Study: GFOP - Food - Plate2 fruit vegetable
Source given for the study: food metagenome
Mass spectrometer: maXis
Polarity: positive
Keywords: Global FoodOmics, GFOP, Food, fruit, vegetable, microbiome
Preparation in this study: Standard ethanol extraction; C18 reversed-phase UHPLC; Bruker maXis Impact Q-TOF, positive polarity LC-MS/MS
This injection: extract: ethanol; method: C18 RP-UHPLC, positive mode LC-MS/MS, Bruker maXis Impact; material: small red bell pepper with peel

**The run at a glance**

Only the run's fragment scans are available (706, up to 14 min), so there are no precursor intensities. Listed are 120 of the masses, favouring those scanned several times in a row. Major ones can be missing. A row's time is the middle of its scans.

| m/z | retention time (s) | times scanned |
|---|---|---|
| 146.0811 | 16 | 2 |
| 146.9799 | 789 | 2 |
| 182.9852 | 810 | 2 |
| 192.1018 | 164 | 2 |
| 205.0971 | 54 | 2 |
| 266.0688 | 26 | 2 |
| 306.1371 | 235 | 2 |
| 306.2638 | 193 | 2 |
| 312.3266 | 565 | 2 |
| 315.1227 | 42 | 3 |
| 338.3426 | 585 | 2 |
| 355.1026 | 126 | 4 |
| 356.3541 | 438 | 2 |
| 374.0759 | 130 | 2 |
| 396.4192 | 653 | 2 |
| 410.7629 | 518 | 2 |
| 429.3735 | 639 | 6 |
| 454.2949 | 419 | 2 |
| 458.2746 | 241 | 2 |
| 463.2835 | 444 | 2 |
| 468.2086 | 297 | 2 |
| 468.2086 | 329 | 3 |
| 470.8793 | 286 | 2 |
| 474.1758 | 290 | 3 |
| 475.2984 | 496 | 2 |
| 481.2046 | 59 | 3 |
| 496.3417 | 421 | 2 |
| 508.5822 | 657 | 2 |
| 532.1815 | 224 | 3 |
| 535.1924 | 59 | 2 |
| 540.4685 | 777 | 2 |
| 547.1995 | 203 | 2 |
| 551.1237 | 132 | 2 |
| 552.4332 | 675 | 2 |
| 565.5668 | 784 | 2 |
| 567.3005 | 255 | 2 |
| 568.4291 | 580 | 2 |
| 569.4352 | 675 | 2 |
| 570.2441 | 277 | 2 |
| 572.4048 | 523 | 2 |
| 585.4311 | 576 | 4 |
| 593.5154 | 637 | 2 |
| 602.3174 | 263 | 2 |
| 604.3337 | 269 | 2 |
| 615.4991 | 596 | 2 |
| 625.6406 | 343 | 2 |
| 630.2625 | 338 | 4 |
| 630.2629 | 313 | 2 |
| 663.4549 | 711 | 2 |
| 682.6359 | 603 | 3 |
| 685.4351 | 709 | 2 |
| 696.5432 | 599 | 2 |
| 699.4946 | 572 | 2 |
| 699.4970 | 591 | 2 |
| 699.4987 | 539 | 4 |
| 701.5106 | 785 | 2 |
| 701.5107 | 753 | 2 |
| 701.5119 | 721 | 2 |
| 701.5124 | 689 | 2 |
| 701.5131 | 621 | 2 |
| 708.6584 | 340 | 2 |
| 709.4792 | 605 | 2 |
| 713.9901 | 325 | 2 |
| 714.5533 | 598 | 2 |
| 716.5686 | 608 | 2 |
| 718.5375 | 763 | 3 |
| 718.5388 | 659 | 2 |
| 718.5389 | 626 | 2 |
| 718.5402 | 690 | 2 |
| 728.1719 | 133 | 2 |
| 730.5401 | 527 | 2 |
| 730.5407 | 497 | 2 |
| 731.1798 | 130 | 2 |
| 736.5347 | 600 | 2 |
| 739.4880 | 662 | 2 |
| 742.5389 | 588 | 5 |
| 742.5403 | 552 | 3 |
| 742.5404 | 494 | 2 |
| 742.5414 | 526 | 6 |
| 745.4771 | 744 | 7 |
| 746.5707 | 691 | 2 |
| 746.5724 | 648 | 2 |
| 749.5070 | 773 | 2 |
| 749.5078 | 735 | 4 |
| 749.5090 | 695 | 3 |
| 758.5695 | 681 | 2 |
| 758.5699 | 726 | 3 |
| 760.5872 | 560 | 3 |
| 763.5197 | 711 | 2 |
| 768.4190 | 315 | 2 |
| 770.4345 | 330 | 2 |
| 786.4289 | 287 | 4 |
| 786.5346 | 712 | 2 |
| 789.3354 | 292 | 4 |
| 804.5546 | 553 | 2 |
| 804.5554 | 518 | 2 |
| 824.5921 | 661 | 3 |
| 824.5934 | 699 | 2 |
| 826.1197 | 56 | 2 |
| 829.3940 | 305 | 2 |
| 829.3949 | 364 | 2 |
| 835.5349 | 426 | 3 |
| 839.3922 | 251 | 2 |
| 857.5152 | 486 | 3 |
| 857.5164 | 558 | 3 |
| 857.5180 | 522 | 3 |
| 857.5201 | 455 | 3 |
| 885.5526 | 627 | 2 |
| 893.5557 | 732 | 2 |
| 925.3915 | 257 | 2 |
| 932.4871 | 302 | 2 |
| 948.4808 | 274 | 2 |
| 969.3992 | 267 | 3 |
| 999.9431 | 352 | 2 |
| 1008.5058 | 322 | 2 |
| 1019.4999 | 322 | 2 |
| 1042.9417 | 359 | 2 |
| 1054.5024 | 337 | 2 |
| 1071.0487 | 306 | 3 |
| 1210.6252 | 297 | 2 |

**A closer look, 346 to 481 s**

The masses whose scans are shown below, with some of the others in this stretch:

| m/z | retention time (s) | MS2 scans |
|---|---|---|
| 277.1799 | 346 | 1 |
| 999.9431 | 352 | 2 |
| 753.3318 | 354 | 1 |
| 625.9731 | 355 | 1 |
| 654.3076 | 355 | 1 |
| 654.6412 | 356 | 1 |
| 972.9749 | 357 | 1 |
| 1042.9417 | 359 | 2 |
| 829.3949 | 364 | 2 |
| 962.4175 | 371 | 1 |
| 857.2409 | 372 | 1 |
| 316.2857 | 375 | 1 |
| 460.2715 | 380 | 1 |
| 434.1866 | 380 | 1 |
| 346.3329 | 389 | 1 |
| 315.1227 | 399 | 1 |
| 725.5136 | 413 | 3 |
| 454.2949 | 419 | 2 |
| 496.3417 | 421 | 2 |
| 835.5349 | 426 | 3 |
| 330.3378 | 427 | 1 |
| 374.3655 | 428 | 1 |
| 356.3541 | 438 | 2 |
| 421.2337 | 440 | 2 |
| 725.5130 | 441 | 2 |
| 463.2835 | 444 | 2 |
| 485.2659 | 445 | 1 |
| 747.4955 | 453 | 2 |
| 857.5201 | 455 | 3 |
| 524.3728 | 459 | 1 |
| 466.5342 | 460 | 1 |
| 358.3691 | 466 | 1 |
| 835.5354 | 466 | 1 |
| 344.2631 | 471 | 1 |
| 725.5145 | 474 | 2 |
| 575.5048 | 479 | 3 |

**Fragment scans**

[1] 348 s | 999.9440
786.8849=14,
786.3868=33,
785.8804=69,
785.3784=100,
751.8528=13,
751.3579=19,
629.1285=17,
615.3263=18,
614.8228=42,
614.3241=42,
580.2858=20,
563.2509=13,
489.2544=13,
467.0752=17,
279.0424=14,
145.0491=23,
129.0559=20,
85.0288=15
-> Small ions: 85.0288 C4H5O2+. No formula scored well. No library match.

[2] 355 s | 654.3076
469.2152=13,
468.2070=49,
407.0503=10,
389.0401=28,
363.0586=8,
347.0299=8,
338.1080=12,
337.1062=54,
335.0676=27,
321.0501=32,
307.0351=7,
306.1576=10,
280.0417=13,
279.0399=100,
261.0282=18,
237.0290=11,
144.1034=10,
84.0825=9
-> No formula scored well. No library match.

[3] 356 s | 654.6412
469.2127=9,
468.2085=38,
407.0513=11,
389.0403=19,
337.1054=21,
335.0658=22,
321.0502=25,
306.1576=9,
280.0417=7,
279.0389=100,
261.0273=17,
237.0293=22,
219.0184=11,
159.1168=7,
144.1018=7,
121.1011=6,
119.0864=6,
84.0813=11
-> Small ions: 159.1168 C12H15+, 121.1011 C9H13+, 119.0864 C9H11+, 84.0813 C5H10N+. No formula scored well. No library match.

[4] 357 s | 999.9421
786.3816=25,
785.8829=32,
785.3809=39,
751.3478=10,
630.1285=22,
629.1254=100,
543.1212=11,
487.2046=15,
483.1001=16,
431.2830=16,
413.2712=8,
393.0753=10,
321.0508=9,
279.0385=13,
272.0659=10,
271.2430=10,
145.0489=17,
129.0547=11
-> No formula scored well. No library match.

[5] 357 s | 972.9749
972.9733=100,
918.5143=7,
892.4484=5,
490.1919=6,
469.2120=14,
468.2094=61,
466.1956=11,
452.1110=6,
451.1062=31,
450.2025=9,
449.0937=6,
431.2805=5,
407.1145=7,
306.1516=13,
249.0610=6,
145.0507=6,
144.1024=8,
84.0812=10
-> Small ions: 84.0812 C5H10N+. Commonly read as 84.0812 (lysine or pipecolate immonium), though other structures fit. No formula scored well. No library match.

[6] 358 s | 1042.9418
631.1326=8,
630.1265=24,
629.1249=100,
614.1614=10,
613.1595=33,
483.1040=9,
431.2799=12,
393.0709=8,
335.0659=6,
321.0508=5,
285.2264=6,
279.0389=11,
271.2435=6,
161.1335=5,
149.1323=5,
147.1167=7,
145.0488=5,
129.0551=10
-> Small ions: 149.1323 C11H17+, 147.1167 C11H15+. No formula scored well. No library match.

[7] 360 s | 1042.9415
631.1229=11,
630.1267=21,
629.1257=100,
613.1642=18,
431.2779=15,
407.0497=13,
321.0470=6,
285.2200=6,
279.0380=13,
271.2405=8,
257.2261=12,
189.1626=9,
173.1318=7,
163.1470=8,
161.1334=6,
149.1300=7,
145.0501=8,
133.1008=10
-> Small ions: 161.1334 C12H17+, 133.1008 C10H13+. No formula scored well. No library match.

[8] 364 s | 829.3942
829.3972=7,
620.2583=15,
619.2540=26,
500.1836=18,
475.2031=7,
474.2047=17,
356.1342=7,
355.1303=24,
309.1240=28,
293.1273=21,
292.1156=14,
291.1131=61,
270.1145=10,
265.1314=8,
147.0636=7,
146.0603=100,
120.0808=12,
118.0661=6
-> Small ions: 120.0808 C8H10N+, 118.0661 C8H8N+. No formula scored well. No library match.

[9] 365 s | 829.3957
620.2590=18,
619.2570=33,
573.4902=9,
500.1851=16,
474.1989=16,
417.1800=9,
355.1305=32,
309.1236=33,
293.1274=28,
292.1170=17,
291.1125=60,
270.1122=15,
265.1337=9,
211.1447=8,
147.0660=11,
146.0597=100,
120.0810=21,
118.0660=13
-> Small ions: 120.0810 C8H10N+, 118.0660 C8H8N+. Commonly read as 120.0810 (phenylalanine immonium), though other structures fit. No formula scored well. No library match.

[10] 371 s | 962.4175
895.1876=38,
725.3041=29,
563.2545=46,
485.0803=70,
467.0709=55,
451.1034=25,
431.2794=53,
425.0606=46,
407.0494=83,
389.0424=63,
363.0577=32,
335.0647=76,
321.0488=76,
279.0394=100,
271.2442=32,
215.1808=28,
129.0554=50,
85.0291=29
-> Small ions: 129.0554 C6H9O3+, 85.0291 C4H5O2+. No formula scored well. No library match.

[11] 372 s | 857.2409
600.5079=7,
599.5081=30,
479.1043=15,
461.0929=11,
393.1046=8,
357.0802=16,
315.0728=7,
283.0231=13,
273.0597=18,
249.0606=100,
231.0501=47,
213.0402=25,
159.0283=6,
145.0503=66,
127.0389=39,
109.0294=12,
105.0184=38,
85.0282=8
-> Small ions: 109.0294 C6H5O2+, 105.0184 C3H5O4+, 85.0282 C4H5O2+. No formula scored well. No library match.

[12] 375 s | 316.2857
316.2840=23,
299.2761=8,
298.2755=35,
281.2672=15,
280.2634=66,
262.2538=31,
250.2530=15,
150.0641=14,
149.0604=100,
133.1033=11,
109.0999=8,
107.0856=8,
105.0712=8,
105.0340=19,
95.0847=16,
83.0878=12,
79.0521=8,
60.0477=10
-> Ion C18H38NO3+, likely [M+H]+ of C18H37NO3; structure open.

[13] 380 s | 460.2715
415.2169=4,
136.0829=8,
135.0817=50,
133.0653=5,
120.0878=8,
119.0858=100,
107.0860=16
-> Small ions: 135.0817 C9H11O+, 119.0858 C9H11+, 107.0860 C8H11+. No formula scored well. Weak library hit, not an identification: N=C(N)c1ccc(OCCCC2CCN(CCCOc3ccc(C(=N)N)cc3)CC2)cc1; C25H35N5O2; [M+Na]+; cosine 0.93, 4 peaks.

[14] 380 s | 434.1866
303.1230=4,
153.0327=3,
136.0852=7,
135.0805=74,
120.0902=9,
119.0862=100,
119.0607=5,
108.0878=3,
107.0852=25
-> Small ions: 119.0862 C9H11+, 107.0852 C8H11+. No formula scored well. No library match.

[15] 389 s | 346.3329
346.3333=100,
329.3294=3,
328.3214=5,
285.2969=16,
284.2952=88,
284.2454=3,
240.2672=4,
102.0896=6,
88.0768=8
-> [M+H]+ of C20H43NO3; a weak lead is 2-[2-(2-hydroxyethoxy)ethyl-tetradecylamino]ethanol, CCCCCCCCCCCCCCN(CCO)CCOCCO or something close to it. (p = 0.63). Class: Organonitrogen compounds.
Fragment ions: 346.3333 = C20H44NO3+ precursor | 328.3214 = C20H42NO2+ (H2O lost) | 284.2952 = C18H38NO+ (C2H6O2 lost) | 240.2672 = C16H34N+ (C4H10O3 lost) | 88.0768 = C4H10NO+

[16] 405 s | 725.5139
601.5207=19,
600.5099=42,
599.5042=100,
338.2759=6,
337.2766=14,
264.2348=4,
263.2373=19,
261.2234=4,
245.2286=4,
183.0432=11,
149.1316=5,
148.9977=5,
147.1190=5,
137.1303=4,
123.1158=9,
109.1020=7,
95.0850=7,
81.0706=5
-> Ion C41H74O8P+, likely [M+H]+ of C41H73O8P; structure open. (p = 0.98).
Fragment ions: 601.5207 = C39H69O4+ (C2H5O4P lost) | 599.5042 = C39H67O4+ (C2H7O4P lost) | 337.2766 = C21H37O3+ | 263.2373 = C18H31O+ | 149.1316 = C11H17+ | 109.1020 = C8H13+ | 95.0850 = C7H11+ | 81.0706 = C6H9+

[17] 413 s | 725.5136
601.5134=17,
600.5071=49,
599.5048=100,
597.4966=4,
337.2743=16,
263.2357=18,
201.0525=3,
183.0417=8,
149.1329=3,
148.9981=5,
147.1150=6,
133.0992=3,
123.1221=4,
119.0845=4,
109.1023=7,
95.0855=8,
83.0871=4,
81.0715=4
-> Ion C41H74O8P+, likely [M+H]+ of C41H73O8P; structure open. (p = 0.97).
Fragment ions: 599.5048 = C39H67O4+ (C2H7O4P lost) | 337.2743 = C21H37O3+ | 263.2357 = C18H31O+ | 183.0417 = C5H12O5P+ | 109.1023 = C8H13+ | 95.0855 = C7H11+

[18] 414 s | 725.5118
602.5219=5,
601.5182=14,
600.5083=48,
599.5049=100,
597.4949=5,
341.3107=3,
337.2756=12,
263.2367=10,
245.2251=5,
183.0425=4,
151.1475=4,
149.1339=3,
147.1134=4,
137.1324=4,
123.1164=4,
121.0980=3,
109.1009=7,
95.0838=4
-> Ion C41H74O8P+, likely [M+H]+ of C41H73O8P; structure open. (p = 0.98).
Fragment ions: 601.5182 = C39H69O4+ (C2H5O4P lost) | 599.5049 = C39H67O4+ (C2H7O4P lost) | 337.2756 = C21H37O3+ | 263.2367 = C18H31O+ | 245.2251 = C18H29+ | 109.1009 = C8H13+

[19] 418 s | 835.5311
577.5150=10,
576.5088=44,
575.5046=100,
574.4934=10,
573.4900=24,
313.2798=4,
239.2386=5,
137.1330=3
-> Ion C43H80O13P+, likely [M+H]+ of C43H79O13P; structure open. (p = 0.92).
Fragment ions: 575.5046 = C37H67O4+ | 573.4900 = C37H65O4+ | 239.2386 = C16H31O+

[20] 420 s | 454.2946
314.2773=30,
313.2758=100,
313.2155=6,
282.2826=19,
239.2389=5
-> Level 3: LPE 16:0 | C21H44NO7P | [M+H]+. The spectrum gives chain length, not branching or attachment site.
Fragment ions: 313.2758 = C19H37O3+ (C2H8NO4P lost) | 313.2155 = C14H34O5P+ (C7H11NO2 lost) | 239.2389 = C16H31O+

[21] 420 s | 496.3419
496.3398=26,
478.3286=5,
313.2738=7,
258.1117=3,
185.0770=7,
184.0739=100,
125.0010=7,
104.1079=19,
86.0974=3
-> Level 3: LPC 16:0 | C24H50NO7P | [M+H]+.
Fragment ions: 496.3398 = C24H51NO7P+ precursor | 478.3286 = C24H49NO6P+ (H2O lost) | 313.2738 = C19H37O3+ (C5H14NO4P lost) | 184.0739 = C5H15NO4P+ | 125.0010 = C2H6O4P+ | 104.1079 = C5H14NO+

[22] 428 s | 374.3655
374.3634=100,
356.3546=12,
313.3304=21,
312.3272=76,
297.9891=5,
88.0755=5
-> [M+H]+ of C22H47NO3; a weak lead is 2-[hexadecyl-[2-(2-hydroxyethoxy)ethyl]amino]ethanol, CCCCCCCCCCCCCCCCN(CCO)CCOCCO or something close to it. (p = 0.50). Class: Organonitrogen compounds.
Fragment ions: 374.3634 = C22H48NO3+ precursor | 356.3546 = C22H46NO2+ (H2O lost) | 312.3272 = C20H42NO+ (C2H6O2 lost) | 88.0755 = C4H10NO+
Chance of each structure for C22H47NO3 [M+H]+: 2-[hexadecyl-[2-(2-hydroxyethoxy)ethyl]amino]ethanol, CCCCCCCCCCCCCCCCN(CCO)CCOCCO, p=42% | none of these, p=58%

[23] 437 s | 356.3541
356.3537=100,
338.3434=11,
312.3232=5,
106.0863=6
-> Ion C22H46NO2+, likely [M+H]+ of C22H45NO2; structure open. (p = 0.83).
Fragment ions: 356.3537 = C22H46NO2+ precursor | 338.3434 = C22H44NO+ (H2O lost) | 106.0863 = C4H12NO2+
Chance of each structure for C22H45NO2 [M+H]+: n-oleyldiethanolamine, CCCCCCCCC=CCCCCCCCCN(CCO)CCO, p=22% | 6-(hexadecylamino)hexanoic acid, CCCCCCCCCCCCCCCCNCCCCCC(=O)O, p=5% | none of these, p=73%

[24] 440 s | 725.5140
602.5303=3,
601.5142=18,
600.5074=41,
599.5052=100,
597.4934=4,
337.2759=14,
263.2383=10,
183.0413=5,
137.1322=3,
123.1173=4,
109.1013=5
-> Ion C41H74O8P+, likely [M+H]+ of C41H73O8P; structure open. (p = 0.98).
Fragment ions: 599.5052 = C39H67O4+ (C2H7O4P lost) | 337.2759 = C21H37O3+ | 263.2383 = C18H31O+ | 183.0413 = C5H12O5P+ | 123.1173 = C9H15+ | 109.1013 = C8H13+

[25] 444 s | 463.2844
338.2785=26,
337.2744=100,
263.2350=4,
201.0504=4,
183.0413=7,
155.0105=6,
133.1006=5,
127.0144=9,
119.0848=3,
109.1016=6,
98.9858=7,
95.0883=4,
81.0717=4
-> [M+H]+ of C23H43O7P; a weak lead is CCCCCC=CCC=CCCCCCCCC(=O)OCC(O)COP(=O)(O)OCC or something close to it. (p = 0.53).
Fragment ions: 337.2744 = C21H37O3+ (C2H7O4P lost) | 183.0413 = C5H12O5P+ | 155.0105 = C3H8O5P+ | 133.1006 = C10H13+ | 109.1016 = C8H13+
Chance of each structure for C23H43O7P [M+H]+: CCCCCC=CCC=CCCCCCCCC(=O)OCC(O)COP(=O)(O)OCC, p=41% | CCCCCC=CCC=CCCCCCCCC(=O)OC(CO)COP(=O)(O)OCC (in silico), p=5% | none of these, p=54%

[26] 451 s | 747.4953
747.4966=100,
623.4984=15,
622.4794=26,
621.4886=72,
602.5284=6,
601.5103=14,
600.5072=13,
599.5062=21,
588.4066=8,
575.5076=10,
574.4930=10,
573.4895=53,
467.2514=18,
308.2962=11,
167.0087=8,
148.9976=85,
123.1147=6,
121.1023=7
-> [M+Na]+ of C41H73O8P; probably CCCCCC=CCC=CCCCCCCCC(=O)OCC(COP(=O)(O)OCC)OC(=O)CCCCCCCC=CCC=CCCCCC or a near isomer. (p = 0.88).
Fragment ions: 747.4966 = C41H73NaO8P+ precursor | 575.5076 = C37H67O4+ (C4H6NaO4P lost) | 467.2514 = C23H41NaO6P+ | 167.0087 = C2H9NaO5P+ | 148.9976 = C2H7NaO4P+ | 121.1023 = C9H13+
Chance of each structure for C41H73O8P [M+Na]+: CCCCCC=CCC=CCCCCCCCC(=O)OCC(COP(=O)(O)OCC)OC(=O)CCCCCCCC=CCC=CCCCCC, p=17% | CCCCCC=CCC=CCC=CCC=CCCCC(=O)OC(COC(=O)CCCCCCCCCCCCCCC)COP(=O)(O)OCC, p=12% | CCC=CCC=CCC=CCC=CCCC(=O)OC(COC(=O)CCCCCCCCCCCCCCCCCCC)COP(=O)(O)OCC, p=6% | none of these, p=65%

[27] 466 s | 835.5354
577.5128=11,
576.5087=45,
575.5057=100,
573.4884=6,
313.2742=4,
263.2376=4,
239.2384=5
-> A weak lead: PI 34:2, C43H79O13P, [M+H]+. (p = 0.57).
Fragment ions: 575.5057 = C37H67O4+ | 573.4884 = C37H65O4+ | 263.2376 = C18H31O+ | 239.2384 = C16H31O+

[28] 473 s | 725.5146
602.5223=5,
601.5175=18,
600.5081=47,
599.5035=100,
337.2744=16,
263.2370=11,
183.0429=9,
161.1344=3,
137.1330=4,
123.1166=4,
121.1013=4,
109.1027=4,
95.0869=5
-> Ion C41H74O8P+, likely [M+H]+ of C41H73O8P; structure open. (p = 0.98).
Fragment ions: 601.5175 = C39H69O4+ (C2H5O4P lost) | 599.5035 = C39H67O4+ (C2H7O4P lost) | 337.2744 = C21H37O3+ | 263.2370 = C18H31O+ | 183.0429 = C5H12O5P+ | 123.1166 = C9H15+

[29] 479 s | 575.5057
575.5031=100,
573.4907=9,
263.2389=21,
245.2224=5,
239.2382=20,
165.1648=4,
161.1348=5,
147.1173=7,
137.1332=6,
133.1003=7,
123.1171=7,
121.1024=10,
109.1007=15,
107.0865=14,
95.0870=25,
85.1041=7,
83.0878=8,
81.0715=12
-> The ion is C37H67O4+. (p = 0.99). Class: Glycerolipids.
Fragment ions: 575.5031 = C37H67O4+ precursor | 263.2389 = C18H31O+ | 239.2382 = C16H31O+ | 165.1648 = C12H21+ | 147.1173 = C11H15+ | 137.1332 = C10H17+ | 133.1003 = C10H13+ | 123.1171 = C9H15+ | 121.1024 = C9H13+ | 109.1007 = C8H13+ | 107.0865 = C8H11+

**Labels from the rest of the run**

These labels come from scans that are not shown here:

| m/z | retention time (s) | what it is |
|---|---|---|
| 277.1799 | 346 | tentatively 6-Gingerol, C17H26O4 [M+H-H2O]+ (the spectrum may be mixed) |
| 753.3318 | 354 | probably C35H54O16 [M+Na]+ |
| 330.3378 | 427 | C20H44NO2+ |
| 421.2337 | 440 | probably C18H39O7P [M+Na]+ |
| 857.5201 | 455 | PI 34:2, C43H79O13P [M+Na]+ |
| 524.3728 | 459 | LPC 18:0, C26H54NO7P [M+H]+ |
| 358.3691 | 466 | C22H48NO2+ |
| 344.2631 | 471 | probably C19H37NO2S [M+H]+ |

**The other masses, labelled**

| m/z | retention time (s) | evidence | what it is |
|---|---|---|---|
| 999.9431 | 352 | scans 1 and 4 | unknown |
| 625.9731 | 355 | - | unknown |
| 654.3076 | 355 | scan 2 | unknown |
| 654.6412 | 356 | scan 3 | unknown |
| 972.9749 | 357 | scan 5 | unknown |
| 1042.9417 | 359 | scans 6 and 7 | unknown |
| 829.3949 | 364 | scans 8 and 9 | unknown |
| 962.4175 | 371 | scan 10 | unknown |
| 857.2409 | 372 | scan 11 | unknown |
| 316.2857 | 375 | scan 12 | probably C18H37NO3 [M+H]+ |
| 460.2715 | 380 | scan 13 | unknown |
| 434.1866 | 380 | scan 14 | unknown |
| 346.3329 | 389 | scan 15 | tentatively 2-[2-(2-hydroxyethoxy)ethyl-tetradecylamino]ethanol or an isomer, C20H43NO3 [M+H]+, usually a lab contaminant |
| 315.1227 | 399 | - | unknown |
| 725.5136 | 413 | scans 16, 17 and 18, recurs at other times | probably C41H73O8P [M+H]+ (perhaps background, or a peak's tail) |
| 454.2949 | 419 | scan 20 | LPE 16:0, C21H44NO7P [M+H]+ |
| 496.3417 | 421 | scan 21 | LPC 16:0, C24H50NO7P [M+H]+ |
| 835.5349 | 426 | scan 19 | probably C43H79O13P [M+H]+ |
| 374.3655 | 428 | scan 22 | tentatively 2-[hexadecyl-[2-(2-hydroxyethoxy)ethyl]amino]ethanol or an isomer, C22H47NO3 [M+H]+, usually a lab contaminant |
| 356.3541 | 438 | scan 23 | probably C22H45NO2 [M+H]+ |
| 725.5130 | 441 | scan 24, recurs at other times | probably C41H73O8P [M+H]+ (perhaps background, or a peak's tail) |
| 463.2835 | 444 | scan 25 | tentatively CCCCCC=CCC=CCCCCCCCC(=O)OCC(O)COP(=O)(O)OCC or an isomer, C23H43O7P [M+H]+ |
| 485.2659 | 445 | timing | probably [M+Na]+ of the molecule that gives 463.2835 (tentatively CCCCCC=CCC=CCCCCCCCC(=O)OCC(O)COP(=O)(O)OCC or an isomer) |
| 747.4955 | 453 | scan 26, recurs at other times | likely CCCCCC=CCC=CCCCCCCCC(=O)OCC(COP(=O)(O)OCC)OC(=O)CCCCCCCC=CCC=CCCCCC or an isomer, C41H73O8P [M+Na]+ (perhaps background, or a peak's tail) |
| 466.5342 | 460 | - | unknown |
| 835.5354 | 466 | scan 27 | tentatively PI 34:2, C43H79O13P [M+H]+ |
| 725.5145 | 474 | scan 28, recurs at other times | probably C41H73O8P [M+H]+ (perhaps background, or a peak's tail) |
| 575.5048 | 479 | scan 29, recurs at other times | C37H67O4+ (perhaps background, or a peak's tail) |

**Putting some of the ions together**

- At 444 s, 2 masses probably come from one molecule, tentatively CCCCCC=CCC=CCCCCCCCC(=O)OCC(O)COP(=O)(O)OCC or an isomer (C23H43O7P): 463.2835 [M+H]+ and 485.2659 [M+Na]+.